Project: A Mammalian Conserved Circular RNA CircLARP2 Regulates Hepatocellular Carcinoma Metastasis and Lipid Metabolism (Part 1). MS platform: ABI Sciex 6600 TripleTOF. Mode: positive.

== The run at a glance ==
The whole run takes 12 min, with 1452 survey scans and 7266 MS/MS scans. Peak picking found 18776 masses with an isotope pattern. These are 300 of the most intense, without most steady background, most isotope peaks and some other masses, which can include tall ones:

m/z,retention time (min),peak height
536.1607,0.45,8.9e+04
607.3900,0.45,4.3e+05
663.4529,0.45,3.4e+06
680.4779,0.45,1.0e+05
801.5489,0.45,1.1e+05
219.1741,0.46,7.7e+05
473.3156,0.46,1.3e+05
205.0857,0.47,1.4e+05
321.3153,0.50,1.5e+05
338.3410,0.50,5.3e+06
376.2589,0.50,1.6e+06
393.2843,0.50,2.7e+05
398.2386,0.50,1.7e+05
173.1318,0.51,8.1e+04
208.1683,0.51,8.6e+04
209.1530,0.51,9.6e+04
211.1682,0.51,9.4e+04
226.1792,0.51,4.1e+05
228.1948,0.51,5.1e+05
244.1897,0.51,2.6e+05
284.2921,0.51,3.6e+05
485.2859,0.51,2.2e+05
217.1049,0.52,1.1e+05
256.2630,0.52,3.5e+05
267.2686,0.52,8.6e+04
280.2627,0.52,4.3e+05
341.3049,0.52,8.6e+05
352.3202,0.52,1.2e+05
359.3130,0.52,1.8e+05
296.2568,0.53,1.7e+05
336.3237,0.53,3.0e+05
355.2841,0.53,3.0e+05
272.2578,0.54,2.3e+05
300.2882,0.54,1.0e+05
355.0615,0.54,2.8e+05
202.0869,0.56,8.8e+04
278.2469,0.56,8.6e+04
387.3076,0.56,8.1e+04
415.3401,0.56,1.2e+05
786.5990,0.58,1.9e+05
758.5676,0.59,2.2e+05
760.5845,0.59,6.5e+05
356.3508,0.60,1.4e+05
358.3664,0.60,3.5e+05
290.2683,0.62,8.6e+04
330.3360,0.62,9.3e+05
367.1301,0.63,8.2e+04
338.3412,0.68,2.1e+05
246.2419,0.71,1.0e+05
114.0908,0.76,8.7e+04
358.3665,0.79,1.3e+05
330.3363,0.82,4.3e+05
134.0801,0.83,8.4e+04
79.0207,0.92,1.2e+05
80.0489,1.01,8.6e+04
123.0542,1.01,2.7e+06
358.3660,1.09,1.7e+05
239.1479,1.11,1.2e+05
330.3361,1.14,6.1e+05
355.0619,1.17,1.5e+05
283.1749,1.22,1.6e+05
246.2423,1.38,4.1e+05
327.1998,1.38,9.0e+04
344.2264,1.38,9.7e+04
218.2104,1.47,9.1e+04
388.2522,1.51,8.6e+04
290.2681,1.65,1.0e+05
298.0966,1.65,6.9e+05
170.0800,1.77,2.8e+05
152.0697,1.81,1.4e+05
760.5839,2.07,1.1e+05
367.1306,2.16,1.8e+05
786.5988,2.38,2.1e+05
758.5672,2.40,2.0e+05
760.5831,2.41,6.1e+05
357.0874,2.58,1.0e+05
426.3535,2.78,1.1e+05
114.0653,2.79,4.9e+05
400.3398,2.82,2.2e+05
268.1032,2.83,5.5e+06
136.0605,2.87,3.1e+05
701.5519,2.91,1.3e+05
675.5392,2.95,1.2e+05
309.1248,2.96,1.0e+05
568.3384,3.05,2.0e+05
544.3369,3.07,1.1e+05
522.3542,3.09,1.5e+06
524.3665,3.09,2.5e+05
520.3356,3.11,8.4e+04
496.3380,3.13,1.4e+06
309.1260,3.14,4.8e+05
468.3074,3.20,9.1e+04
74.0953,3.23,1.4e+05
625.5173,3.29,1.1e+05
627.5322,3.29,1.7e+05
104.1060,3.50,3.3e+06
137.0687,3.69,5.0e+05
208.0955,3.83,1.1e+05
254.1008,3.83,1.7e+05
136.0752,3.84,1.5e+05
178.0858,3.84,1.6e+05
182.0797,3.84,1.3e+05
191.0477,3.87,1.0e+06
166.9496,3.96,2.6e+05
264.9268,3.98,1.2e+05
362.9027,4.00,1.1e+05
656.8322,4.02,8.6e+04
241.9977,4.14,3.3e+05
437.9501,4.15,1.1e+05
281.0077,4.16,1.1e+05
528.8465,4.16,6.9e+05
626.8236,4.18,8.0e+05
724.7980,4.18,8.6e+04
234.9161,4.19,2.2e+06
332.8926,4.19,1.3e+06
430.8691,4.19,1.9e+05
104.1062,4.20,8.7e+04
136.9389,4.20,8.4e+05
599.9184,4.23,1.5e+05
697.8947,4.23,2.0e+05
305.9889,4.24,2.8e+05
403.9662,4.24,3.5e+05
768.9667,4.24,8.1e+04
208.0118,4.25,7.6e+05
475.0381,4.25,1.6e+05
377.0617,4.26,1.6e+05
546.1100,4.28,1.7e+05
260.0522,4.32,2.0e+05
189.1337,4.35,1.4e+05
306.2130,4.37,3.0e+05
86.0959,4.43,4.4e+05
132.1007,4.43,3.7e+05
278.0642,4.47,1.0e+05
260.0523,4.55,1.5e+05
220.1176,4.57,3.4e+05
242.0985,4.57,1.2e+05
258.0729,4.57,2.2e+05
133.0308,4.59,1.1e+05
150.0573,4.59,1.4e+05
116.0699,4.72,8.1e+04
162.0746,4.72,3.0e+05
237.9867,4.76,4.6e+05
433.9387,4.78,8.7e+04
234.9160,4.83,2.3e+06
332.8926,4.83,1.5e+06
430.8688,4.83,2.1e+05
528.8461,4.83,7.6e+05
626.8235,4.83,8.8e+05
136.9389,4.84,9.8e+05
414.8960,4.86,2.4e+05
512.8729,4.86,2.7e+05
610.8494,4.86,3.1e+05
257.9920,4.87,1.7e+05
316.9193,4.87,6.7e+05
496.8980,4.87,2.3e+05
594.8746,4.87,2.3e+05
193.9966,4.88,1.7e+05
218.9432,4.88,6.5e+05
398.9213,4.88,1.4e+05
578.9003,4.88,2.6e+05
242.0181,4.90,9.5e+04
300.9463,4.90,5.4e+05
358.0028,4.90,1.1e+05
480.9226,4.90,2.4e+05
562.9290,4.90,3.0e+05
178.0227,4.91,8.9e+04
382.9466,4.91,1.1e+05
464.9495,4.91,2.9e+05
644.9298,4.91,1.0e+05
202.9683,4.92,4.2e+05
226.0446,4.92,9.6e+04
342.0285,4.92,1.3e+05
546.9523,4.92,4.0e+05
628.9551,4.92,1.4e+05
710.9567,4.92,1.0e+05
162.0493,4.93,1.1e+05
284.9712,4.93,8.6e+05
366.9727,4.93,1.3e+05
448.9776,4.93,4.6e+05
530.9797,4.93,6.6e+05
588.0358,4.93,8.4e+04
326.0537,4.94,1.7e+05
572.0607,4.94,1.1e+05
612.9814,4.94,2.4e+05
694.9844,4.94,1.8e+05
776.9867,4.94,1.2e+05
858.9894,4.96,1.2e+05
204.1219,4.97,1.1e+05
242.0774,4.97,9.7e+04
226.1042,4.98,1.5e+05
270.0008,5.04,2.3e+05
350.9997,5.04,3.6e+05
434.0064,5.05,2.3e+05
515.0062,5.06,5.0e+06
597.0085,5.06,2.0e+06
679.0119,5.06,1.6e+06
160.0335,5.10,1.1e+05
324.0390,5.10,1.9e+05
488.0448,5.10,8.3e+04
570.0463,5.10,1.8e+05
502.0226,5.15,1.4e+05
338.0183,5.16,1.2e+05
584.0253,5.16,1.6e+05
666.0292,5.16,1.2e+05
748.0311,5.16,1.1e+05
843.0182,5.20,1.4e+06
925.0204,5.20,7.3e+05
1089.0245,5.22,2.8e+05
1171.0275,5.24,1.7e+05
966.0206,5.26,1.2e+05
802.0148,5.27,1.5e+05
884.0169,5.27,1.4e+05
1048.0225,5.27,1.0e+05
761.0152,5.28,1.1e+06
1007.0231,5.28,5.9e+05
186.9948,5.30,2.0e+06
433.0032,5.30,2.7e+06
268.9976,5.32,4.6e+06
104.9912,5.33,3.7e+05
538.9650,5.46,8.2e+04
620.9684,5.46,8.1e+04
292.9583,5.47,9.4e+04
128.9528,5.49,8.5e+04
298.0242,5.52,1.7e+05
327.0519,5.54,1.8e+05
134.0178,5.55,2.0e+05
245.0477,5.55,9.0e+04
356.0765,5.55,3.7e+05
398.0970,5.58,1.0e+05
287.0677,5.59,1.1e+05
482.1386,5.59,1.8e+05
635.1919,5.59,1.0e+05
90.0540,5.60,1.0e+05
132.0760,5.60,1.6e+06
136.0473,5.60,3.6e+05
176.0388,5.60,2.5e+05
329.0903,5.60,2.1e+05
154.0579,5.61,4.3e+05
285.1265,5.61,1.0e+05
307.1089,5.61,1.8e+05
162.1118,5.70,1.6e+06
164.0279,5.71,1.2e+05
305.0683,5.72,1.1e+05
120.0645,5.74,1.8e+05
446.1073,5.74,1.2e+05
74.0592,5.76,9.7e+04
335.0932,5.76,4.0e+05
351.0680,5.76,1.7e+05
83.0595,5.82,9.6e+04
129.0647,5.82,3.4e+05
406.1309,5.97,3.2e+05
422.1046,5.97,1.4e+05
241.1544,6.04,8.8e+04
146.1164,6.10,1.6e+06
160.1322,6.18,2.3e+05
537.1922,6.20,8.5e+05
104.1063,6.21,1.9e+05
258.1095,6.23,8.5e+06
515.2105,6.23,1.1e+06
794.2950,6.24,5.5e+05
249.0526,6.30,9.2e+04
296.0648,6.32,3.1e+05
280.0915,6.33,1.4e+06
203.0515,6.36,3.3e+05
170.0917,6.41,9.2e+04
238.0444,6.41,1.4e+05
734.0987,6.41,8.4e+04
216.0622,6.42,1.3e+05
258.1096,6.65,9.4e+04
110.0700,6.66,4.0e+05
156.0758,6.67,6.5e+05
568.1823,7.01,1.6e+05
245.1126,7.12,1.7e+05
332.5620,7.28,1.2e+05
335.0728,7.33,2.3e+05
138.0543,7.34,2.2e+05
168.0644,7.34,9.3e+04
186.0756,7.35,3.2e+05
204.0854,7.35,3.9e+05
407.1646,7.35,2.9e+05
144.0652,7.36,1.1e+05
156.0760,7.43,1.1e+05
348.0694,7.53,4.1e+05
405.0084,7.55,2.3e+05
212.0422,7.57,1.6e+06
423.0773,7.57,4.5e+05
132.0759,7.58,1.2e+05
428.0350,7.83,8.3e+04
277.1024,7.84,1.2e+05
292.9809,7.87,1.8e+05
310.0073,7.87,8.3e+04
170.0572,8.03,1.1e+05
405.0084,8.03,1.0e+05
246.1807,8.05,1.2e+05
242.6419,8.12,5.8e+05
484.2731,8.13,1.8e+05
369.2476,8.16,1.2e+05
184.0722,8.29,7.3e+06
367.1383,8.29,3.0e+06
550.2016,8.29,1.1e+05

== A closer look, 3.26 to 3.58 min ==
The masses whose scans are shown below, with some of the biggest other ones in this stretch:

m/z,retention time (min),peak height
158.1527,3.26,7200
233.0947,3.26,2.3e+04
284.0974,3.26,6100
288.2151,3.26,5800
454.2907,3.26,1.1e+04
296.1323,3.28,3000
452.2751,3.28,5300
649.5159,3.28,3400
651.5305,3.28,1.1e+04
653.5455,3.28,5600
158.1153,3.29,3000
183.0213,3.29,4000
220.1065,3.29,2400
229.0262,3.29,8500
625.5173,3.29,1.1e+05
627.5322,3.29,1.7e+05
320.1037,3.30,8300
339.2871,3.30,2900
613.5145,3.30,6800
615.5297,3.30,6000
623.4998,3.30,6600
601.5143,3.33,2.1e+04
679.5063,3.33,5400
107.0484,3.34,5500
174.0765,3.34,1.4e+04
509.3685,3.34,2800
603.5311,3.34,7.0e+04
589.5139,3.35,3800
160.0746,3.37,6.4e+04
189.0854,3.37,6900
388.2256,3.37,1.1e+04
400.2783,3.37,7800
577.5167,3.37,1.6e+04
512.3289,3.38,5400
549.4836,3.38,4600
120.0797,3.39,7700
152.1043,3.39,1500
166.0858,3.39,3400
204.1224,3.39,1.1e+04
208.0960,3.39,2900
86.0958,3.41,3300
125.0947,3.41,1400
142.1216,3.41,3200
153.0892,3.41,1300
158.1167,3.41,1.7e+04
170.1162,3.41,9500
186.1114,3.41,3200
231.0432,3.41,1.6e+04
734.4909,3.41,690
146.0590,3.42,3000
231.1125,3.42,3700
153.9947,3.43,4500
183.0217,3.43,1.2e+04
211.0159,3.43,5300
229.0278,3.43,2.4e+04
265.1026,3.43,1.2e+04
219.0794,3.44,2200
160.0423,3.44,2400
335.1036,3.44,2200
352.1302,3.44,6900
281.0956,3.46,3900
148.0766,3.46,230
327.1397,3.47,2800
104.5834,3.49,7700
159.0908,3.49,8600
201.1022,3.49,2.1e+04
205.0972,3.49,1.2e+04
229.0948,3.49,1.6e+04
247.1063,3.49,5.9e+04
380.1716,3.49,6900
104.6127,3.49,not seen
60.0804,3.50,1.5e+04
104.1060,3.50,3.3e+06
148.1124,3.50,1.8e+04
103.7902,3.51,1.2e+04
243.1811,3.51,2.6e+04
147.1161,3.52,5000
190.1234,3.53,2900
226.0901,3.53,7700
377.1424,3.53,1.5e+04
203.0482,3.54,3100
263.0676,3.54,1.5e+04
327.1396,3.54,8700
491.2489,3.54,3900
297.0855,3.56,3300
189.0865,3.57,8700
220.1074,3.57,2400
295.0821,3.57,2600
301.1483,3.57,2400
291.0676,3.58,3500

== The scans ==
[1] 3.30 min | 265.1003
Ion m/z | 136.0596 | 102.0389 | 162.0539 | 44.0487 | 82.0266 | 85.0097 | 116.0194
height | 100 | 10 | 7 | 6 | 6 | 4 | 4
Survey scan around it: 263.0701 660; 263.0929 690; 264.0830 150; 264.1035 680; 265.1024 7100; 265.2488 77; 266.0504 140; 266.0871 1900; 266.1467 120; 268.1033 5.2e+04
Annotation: Losses from the precursor: C5H7NO3 to 136.0596. Fragments with one fitting formula: 44.0487 C2H6N+.

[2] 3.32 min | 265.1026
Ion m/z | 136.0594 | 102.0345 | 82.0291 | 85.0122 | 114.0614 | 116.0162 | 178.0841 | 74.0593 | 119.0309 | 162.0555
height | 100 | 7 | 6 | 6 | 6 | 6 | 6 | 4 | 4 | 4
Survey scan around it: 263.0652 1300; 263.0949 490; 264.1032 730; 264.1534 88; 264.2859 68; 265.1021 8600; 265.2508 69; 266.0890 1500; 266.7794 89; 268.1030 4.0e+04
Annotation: Losses from the precursor: C5H7NO3 to 136.0594. Ranked ion formulas (unconfirmed): C9H17N2O7+, score 0.80. The first would be C9H16N2O7 as [M+H]+. If C9H17N2O7+: fragments: 136.0594 C4H10NO4+, 102.0345 C7H4N+, 82.0291 C4H4NO+, 74.0593 C3H8NO+.

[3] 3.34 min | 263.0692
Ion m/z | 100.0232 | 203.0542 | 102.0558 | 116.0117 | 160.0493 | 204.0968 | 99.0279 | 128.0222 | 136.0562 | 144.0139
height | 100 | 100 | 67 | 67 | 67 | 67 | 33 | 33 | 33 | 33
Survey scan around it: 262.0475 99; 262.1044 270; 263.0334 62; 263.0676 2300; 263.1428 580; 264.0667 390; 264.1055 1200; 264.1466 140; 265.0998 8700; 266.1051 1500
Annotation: The ion is C9H15N2O5S+. This scan alone may not settle the call.

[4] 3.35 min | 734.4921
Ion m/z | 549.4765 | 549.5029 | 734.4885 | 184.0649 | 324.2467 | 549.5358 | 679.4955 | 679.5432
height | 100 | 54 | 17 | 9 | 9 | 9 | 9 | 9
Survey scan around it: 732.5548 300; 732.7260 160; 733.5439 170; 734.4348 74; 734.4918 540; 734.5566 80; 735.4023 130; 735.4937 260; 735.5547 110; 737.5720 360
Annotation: Tentative composition C38H73NO10P+. This scan alone may not settle the call.
Fragment ions:
679.4955 = C36H72O9P+ (C2HNO lost)
734.4885 = C38H73NO10P+ (precursor)

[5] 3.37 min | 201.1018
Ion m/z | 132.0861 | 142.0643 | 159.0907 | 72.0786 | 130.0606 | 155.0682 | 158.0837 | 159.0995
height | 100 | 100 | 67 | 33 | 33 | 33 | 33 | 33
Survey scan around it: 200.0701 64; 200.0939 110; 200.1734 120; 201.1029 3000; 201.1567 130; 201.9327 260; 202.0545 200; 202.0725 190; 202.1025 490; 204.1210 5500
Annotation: Tentative composition C12H13N2O+. Some main peaks are unassigned, so the spectrum may be mixed.

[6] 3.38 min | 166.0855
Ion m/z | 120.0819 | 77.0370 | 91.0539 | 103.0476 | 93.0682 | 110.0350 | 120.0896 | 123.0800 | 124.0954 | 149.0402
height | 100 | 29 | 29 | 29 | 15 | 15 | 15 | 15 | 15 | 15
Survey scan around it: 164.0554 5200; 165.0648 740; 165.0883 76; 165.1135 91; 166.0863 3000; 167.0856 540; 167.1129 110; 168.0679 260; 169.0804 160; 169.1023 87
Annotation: Ion C9H12NO2+, likely [M+H]+ of C9H11NO2; structure open.
Fragment ions:
77.0370 = C6H5+ (C3H7NO2 lost)
91.0539 = C7H7+ (C2H5NO2 lost)
120.0819 = C8H10N+ (CH2O2 lost)
123.0800 = C8H11O+ (HNCO lost)
Candidates for C9H11NO2 [M+H]+, with the chance of each:
Phenylalanine, NC(Cc1ccccc1)C(=O)O 33%
not listed 67%

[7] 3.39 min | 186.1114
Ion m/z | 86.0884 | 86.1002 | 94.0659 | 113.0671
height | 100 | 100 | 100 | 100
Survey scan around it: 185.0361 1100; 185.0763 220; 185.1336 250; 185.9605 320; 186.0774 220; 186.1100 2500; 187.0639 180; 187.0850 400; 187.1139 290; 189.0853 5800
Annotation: The ion is C9H16NO3+. This scan alone may not settle the call. Some main peaks are unassigned, so the spectrum may be mixed.

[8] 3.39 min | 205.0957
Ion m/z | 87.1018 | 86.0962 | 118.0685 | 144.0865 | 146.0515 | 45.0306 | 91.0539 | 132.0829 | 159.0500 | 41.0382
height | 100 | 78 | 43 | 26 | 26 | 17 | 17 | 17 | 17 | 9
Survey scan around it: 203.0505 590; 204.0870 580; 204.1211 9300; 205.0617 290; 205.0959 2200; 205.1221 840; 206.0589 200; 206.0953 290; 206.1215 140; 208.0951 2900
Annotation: The ion is C11H13N2O2+. This scan alone may not settle the call. Some main peaks are unassigned, so the spectrum may be mixed.

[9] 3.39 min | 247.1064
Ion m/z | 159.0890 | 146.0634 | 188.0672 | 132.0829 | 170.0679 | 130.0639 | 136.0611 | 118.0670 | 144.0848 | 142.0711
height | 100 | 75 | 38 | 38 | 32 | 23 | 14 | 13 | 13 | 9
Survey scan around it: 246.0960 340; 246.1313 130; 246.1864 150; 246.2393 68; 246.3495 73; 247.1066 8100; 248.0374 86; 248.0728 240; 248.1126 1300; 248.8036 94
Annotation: Tentative composition C13H15N2O3+. This ion alone may not settle the call. Some main peaks are unassigned, so the spectrum may be mixed.

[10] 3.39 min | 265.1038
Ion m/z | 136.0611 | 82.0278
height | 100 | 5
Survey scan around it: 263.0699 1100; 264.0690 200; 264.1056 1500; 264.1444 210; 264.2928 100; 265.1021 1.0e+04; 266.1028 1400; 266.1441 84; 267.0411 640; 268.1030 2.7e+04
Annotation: Losses from the precursor: C5H7NO3 to 136.0611.

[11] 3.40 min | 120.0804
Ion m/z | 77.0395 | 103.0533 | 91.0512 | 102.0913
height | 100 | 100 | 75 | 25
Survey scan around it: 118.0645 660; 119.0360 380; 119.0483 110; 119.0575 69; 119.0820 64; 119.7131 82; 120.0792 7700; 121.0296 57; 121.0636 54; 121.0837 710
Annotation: The ion is C8H10N+. This scan alone may not settle the call.
Fragment ions:
77.0395 = C6H5+ (C2H5N lost)
103.0533 = C8H7+ (NH3 lost)

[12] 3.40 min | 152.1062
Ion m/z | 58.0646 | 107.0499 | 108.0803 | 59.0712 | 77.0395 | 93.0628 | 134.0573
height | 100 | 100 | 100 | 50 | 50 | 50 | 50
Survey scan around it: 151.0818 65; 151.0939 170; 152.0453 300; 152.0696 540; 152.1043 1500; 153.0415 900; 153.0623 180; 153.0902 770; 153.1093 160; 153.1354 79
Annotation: Tentative composition C9H14NO+.
Fragment ions:
58.0646 = C3H8N+ (C6H6O lost)
77.0395 = C6H5+ (C3H9NO lost)
107.0499 = C7H7O+ (C2H7N lost)
108.0803 = C7H10N+ (C2H4O lost)
Candidates for C9H13NO [M+H]+, with the chance of each:
4-(3-aminopropyl)phenol, NCCCc1ccc(O)cc1 9%
Gepefrine, CC(N)Cc1cccc(O)c1 5%
4-methyl-2,3,4a,8a-tetrahydro-1,4-benzoxazine, CN1CCOC2C=CC=CC21 4%
not listed 82%

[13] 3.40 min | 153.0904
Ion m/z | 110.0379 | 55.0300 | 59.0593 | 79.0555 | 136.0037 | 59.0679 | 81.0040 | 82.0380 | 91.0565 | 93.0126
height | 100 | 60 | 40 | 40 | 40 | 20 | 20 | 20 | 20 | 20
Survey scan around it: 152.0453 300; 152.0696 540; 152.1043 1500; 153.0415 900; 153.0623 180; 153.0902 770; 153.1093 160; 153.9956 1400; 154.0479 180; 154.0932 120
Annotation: Tentative composition C9H13O2+. This ion alone may not settle the call. Some main peaks are unassigned, so the spectrum may be mixed. The spectrum may be mixed.

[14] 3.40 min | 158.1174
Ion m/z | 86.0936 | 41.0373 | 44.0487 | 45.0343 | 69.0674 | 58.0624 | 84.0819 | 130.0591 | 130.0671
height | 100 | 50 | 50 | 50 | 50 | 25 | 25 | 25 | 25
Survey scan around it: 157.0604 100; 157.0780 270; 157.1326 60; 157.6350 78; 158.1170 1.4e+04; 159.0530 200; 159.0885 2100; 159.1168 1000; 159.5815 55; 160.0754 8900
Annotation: The ion is C8H16NO2+. Some main peaks are unassigned, so the spectrum may be mixed.

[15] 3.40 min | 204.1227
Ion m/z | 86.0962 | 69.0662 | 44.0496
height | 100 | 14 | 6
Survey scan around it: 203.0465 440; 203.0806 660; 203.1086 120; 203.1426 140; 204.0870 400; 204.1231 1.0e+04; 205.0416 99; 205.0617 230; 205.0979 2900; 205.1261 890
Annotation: The ion is C9H18NO4+. Class: Carboxylic acids and derivatives.
Fragment ions:
44.0496 = C2H6N+
86.0962 = C5H12N+

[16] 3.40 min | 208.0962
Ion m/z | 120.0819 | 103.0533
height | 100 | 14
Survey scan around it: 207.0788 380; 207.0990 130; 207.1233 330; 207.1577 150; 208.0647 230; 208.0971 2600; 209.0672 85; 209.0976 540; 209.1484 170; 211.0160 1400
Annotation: Likely N-acetylphenylalanine, CC(=O)NC(Cc1ccccc1)C(=O)O (C11H13NO3, [M+H]+). Class: Carboxylic acids and derivatives.
Fragment ions:
103.0533 = C8H7+
120.0819 = C8H10N+ phenylalanine immonium
Candidates for C11H13NO3 [M+H]+, with the chance of each:
N-acetylphenylalanine, CC(=O)NC(Cc1ccccc1)C(=O)O 88%
not listed 12%

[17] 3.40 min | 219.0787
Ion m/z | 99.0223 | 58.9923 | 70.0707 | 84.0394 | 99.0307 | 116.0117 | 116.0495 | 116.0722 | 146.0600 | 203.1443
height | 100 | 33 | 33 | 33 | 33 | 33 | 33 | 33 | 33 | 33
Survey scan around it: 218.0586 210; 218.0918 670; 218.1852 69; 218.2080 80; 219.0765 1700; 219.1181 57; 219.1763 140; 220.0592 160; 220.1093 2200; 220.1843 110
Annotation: Ion C8H15N2O3S+, likely [M+H]+ of C8H14N2O3S; structure open. Class: Carboxylic acids and derivatives. This scan alone may not settle the call.
Fragment ions:
116.0495 = C8H6N+
Candidates for C8H14N2O3S [M+H]+, with the chance of each:
CC1(C)NC(C(=O)NCC(=O)O)CS1 (in silico) 10%
CCC1NC(C(=O)NCC(=O)O)CS1 (in silico) 6%
C=CCSCC(N)C(=O)NCC(=O)O (in silico) 3%
not listed 81%

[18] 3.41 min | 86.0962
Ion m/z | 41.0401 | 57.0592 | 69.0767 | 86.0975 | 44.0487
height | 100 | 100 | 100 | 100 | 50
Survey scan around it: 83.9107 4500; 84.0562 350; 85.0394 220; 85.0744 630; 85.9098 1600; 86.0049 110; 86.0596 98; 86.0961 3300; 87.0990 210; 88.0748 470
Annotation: Appears at about the same time as scan 15, which has this ion among its fragments, so it may be a piece broken off in the ion source. Going by this scan only: The ion is C5H12N+. May be an in-source fragment.

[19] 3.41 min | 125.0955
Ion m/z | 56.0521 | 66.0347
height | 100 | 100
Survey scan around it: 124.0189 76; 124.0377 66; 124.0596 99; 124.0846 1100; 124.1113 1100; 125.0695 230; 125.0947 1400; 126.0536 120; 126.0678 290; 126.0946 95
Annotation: Tentative composition C8H13O+. This ion alone may not settle the call. Some main peaks are unassigned, so the spectrum may be mixed.

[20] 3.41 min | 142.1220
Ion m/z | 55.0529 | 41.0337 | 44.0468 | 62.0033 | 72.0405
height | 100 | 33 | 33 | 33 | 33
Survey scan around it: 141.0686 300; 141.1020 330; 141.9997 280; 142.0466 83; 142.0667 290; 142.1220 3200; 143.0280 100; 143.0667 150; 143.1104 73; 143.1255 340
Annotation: The ion is C8H16NO+.

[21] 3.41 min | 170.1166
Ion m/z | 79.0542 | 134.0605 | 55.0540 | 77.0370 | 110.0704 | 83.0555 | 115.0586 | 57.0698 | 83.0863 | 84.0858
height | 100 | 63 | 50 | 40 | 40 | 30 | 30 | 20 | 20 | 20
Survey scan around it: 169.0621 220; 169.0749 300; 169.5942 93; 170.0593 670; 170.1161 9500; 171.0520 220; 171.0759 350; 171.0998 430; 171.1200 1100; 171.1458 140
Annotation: The ion is C9H16NO2+. Some main peaks are unassigned, so the spectrum may be mixed.

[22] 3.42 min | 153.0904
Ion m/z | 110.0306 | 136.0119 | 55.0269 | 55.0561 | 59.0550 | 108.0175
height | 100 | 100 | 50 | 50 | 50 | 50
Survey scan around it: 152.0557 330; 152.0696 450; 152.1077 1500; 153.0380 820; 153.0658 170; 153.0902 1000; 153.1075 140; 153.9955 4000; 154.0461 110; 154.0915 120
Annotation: Tentative composition C9H13O2+. This ion alone may not settle the call. Some main peaks are unassigned, so the spectrum may be mixed. The spectrum may be mixed.

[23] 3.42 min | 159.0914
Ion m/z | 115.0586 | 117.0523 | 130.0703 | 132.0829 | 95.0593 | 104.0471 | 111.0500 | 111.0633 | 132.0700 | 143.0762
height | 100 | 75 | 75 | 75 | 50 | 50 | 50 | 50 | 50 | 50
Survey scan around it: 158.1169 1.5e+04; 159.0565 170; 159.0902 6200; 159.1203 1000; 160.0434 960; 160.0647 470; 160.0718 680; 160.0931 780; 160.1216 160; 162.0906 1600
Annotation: Appears at about the same time as scan 5, which has this ion among its fragments, so it may be a piece broken off in the ion source. Going by this scan only: The ion is C10H11N2+. This scan alone may not settle the call. Some main peaks are unassigned, so the spectrum may be mixed.

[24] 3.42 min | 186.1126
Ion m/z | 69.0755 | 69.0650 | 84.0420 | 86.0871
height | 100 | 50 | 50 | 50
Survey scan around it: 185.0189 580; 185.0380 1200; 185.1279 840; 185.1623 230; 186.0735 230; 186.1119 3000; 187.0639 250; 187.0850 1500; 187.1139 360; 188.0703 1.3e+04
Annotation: The ion is C9H16NO3+. This scan alone may not settle the call. Some main peaks are unassigned, so the spectrum may be mixed.

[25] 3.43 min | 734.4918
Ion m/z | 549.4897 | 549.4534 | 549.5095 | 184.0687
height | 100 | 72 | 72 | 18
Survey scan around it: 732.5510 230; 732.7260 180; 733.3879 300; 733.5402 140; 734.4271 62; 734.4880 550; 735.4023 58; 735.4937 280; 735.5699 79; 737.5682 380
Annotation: Ion C38H73NO10P+, likely [M+H]+ of C38H72NO10P; structure open.
Fragment ions:
549.4534 = C34H61O5+
549.4897 = C35H65O4+

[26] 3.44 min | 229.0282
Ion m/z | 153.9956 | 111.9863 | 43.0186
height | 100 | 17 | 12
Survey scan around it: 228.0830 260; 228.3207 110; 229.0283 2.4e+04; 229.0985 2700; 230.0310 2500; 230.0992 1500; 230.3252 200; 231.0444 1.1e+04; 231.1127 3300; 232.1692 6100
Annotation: Ion C8H9N2O4S+, likely [M+H]+ of C8H8N2O4S; structure open. Class: Carboxylic acids and derivatives.
Fragment ions:
43.0186 = C2H3O+
111.9863 = C4H2NOS+
153.9956 = C6H4NO2S+ (C2H5NO2 lost)

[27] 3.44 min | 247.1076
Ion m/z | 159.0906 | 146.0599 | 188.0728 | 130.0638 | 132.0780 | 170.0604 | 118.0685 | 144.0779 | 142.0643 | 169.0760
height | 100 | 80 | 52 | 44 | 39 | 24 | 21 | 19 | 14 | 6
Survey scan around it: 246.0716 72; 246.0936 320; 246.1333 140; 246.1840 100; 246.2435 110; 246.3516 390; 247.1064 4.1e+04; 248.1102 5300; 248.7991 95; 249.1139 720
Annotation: Putatively N-Acetyltryptophan (C13H14N2O3, [M+H]+): CC(O)=NC(Cc1c[nH]c2ccccc12)C(=O)O.
Fragment ions:
130.0638 = C9H8N+ indolylmethyl (quinolinium)
142.0643 = C10H8N+
146.0599 = C9H8NO+
159.0906 = C10H11N2+ tryptophan immonium
169.0760 = C11H9N2+ (C2H6O3 lost)
170.0604 = C11H8NO+ (C2H7NO2 lost)

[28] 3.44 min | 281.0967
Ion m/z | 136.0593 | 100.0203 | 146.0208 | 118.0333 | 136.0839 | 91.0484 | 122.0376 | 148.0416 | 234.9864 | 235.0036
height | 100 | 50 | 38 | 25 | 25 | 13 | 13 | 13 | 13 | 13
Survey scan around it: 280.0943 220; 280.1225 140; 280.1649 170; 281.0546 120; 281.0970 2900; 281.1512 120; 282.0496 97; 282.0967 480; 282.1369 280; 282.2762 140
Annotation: The ion is C13H17N2O3S+. This scan alone may not settle the call. Some main peaks are unassigned, so the spectrum may be mixed.

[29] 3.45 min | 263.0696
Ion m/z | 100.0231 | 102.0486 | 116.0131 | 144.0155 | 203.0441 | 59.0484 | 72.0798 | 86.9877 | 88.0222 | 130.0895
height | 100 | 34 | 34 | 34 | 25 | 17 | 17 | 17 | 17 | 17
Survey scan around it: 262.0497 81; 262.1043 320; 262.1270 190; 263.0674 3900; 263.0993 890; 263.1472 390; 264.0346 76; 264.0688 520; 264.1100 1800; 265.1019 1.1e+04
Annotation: The ion is C9H15N2O5S+. This scan alone may not settle the call.

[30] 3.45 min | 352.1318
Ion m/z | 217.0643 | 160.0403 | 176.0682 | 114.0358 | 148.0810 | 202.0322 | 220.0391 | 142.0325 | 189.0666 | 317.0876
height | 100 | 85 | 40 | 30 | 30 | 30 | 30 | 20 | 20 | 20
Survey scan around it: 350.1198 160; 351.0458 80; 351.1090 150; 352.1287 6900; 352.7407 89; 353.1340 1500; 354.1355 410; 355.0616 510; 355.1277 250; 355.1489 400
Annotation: The ion is C16H22N3O4S+.
Fragment ions:
114.0358 = C5H8NS+
142.0325 = C6H8NOS+
160.0403 = C9H6NO2+
189.0666 = C10H9N2O2+
202.0322 = C11H8NOS+
217.0643 = C8H13N2O3S+
220.0391 = C6H10N3O4S+
Candidates, with the chance of each:
Penicillin G, CC1(C)SC2C(NC(=O)Cc3ccccc3)C(=O)N2C1C(=O)O as [M+NH4]+ 24%
Epicillin, CC1(C)SC2C(NC(=O)C(N)C3=CCC=CC3)C(=O)N2C1C(=O)O as [M+H]+ 10%
CC(C)(S)C1C(=O)OC2C(NC(=O)Cc3ccccc3)C(=O)N21 as [M+NH4]+ 4%
not listed 62%

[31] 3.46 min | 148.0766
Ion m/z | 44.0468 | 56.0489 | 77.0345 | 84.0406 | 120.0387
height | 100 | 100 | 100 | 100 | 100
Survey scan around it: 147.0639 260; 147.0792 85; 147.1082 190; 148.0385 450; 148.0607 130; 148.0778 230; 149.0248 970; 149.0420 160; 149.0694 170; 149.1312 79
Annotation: Tentative composition C9H10NO+. This ion alone may not settle the call. Some main peaks are unassigned, so the spectrum may be mixed. The spectrum may be mixed.

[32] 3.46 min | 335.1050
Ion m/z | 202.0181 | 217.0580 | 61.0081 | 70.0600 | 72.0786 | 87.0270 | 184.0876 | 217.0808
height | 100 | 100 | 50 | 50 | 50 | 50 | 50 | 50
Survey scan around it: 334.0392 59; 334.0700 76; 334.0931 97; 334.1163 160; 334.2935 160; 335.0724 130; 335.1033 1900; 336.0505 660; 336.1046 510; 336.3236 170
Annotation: Tentative composition C16H19N2O4S+. This ion alone may not settle the call.
Fragment ions:
87.0270 = C4H7S+
202.0181 = C7H8NO4S+
217.0808 = C12H13N2S+

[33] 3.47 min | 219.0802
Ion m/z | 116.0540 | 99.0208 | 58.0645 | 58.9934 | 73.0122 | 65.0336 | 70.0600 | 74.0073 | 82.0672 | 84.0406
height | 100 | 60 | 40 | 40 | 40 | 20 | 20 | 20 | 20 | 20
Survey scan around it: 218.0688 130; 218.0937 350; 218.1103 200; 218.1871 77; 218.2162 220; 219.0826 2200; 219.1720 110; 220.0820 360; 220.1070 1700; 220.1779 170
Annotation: Ion C8H15N2O3S+, likely [M+H]+ of C8H14N2O3S; structure open. Class: Carboxylic acids and derivatives. This scan alone may not settle the call.
Fragment ions:
58.0645 = C3H8N+
74.0073 = C2H4NS+
116.0540 = C5H10NS+
Candidates for C8H14N2O3S [M+H]+, with the chance of each:
CC1(C)NC(C(=O)NCC(=O)O)CS1 (in silico) 10%
CCC1NC(C(=O)NCC(=O)O)CS1 (in silico) 6%
C=CCSCC(N)C(=O)NCC(=O)O (in silico) 3%
not listed 81%

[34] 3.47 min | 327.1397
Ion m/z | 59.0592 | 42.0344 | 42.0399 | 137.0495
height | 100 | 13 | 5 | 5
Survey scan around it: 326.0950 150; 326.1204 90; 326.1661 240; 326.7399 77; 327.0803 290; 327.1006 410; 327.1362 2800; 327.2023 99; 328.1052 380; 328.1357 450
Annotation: Fragments with one fitting formula: 59.0592 C2H7N2+, 42.0344 C2H4N+.

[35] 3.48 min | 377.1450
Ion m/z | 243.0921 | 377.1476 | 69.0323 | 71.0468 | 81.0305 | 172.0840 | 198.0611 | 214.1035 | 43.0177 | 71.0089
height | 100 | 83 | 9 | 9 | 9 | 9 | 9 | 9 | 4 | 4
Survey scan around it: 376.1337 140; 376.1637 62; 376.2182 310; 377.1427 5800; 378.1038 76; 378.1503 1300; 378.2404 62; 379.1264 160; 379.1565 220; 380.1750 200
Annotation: The ion is C17H21N4O6+. Some main peaks are unassigned, so the spectrum may be mixed.

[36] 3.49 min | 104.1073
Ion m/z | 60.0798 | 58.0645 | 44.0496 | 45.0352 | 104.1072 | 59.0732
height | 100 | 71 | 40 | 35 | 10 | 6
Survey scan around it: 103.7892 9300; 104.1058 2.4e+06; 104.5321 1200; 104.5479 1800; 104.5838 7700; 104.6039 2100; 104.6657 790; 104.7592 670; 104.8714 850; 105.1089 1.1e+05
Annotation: [M]+, C5H14NO, C[N+](C)(C)CCO, Choline [level 2] A positional isomer or stereoisomer could give the same spectrum.
Fragment ions:
44.0496 = C2H6N+ (C3H8O lost)
58.0645 = C3H8N+ dimethyliminium
60.0798 = C3H10N+ protonated trimethylamine
104.1072 = C5H14NO+ (precursor)

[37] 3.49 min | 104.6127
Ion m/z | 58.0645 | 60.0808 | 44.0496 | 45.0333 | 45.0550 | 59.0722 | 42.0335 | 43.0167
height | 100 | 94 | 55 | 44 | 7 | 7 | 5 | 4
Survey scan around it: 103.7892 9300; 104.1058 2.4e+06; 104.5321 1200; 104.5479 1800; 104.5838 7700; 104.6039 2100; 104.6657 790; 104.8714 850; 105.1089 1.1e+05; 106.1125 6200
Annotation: Unknown.

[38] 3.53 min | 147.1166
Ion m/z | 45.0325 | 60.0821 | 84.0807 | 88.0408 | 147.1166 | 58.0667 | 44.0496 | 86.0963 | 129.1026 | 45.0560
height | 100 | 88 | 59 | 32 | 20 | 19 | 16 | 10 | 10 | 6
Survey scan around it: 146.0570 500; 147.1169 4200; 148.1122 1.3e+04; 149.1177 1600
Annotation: No annotation.

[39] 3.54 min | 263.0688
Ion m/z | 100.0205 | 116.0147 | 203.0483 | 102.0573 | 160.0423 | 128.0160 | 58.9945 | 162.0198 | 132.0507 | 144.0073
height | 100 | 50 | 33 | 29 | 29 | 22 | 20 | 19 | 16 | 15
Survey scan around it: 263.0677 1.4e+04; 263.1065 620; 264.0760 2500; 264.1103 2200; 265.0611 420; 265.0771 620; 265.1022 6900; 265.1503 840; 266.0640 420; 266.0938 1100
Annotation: Ion C9H15N2O5S+, likely [M+H]+ of C9H14N2O5S; structure open. Class: Carboxylic acids and derivatives.
Fragment ions:
58.9945 = C2H3S+
100.0205 = C4H6NS+
128.0160 = C5H6NOS+
160.0423 = C6H10NO2S+
203.0483 = C7H11N2O3S+ (C2H4O2 lost)

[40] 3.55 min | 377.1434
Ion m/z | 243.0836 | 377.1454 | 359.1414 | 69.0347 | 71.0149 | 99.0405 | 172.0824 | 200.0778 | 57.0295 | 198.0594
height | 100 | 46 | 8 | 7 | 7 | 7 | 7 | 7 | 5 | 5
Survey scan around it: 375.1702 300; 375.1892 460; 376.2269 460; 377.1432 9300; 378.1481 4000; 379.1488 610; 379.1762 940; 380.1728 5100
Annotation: [M+H]+ of C17H20N4O6. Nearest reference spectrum Riboflavin, Cc1cc2nc3c(O)nc(=O)nc-3n(CC(O)C(O)C(O)CO)c2cc1C; the fit is partial, so an isomer is as likely. Belongs to Organoheterocyclic compounds > Pteridines and derivatives.
Fragment ions:
69.0347 = C4H5O+
377.1454 = C17H21N4O6+ (precursor)

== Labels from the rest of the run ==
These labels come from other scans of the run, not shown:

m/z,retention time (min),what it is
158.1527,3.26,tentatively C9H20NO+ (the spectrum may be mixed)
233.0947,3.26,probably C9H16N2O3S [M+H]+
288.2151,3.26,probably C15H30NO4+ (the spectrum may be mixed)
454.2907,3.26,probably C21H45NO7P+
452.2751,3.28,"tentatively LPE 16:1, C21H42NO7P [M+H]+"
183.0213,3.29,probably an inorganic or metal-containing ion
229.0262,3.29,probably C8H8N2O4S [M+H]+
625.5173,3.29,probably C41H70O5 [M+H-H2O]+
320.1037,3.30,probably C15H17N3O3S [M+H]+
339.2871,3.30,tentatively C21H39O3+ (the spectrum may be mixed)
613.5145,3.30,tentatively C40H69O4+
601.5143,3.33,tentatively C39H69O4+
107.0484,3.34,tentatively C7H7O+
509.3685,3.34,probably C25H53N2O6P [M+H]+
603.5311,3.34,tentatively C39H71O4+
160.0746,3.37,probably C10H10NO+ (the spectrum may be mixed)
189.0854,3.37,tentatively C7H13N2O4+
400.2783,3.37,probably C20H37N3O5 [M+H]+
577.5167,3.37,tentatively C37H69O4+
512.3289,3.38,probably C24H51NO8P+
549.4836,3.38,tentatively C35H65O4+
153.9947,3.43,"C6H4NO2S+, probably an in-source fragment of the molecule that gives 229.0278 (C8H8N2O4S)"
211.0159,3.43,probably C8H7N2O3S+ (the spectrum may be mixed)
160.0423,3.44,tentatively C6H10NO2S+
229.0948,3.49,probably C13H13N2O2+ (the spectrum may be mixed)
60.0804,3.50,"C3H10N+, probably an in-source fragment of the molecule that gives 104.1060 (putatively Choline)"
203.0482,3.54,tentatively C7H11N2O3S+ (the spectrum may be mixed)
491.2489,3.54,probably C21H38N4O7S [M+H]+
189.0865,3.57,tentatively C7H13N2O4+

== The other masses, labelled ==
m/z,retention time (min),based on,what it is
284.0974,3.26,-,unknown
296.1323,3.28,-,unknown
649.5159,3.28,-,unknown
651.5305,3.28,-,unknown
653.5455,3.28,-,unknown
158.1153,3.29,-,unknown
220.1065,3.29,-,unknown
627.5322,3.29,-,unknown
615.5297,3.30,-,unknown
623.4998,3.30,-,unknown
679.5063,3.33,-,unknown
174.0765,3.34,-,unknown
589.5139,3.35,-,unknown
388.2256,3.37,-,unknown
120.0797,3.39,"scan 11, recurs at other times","probably C8H10N+ (perhaps background, or a peak's tail)"
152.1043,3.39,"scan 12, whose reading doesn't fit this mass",unknown
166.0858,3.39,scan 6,probably C9H11NO2 [M+H]+
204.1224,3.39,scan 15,C9H18NO4+
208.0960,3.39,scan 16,"likely N-acetylphenylalanine, C11H13NO3 [M+H]+"
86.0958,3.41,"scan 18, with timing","C5H12N+, probably an in-source fragment of the molecule that gives 204.1224 (C9H18NO4+)"
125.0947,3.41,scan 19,tentatively C8H13O+ (the spectrum may be mixed)
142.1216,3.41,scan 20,probably C8H16NO+
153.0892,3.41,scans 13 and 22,tentatively C9H13O2+ (the spectrum may be mixed)
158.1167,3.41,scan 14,probably C8H16NO2+ (the spectrum may be mixed)
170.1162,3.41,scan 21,probably C9H16NO2+ (the spectrum may be mixed)
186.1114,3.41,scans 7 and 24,probably C9H16NO3+ (the spectrum may be mixed)
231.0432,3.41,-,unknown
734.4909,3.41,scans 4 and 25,probably C38H72NO10P [M+H]+
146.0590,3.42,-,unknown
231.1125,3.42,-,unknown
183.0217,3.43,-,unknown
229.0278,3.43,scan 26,probably C8H8N2O4S [M+H]+
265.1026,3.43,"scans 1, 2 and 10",unknown
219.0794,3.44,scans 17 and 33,probably C8H14N2O3S [M+H]+
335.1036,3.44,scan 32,tentatively C16H19N2O4S+
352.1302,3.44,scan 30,C16H22N3O4S+
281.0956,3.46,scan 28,probably C13H17N2O3S+ (the spectrum may be mixed)
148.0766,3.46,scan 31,tentatively C9H10NO+ (the spectrum may be mixed)
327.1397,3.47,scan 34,unknown
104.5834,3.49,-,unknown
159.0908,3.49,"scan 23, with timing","C10H11N2+, probably an in-source fragment of the molecule that gives 201.1022 (tentatively C12H13N2O+)"
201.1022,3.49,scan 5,tentatively C12H13N2O+ (the spectrum may be mixed)
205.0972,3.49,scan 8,probably C11H13N2O2+ (the spectrum may be mixed)
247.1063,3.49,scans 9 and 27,"putatively N-Acetyltryptophan, C13H14N2O3 [M+H]+"
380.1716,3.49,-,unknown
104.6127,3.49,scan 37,unknown
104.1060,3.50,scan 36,"putatively Choline, C5H14NO [M]+"
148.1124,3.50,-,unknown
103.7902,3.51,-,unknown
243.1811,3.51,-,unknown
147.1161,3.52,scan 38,unknown
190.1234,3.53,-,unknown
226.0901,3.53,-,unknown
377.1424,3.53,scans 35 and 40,"tentatively Riboflavin or an isomer, C17H20N4O6 [M+H]+"
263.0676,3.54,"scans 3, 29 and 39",probably C9H14N2O5S [M+H]+
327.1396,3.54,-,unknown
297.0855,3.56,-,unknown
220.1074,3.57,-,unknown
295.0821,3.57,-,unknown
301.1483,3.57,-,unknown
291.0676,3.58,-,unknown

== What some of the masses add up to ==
- At 3.43 min, 2 masses probably come from one molecule, C8H8N2O4S: 229.0278 [M+H]+ and 153.9947 fragment.
- At 3.50 min, 2 masses probably come from one molecule, putatively Choline (C5H14NO): 104.1060 [M]+ and 60.0804 fragment.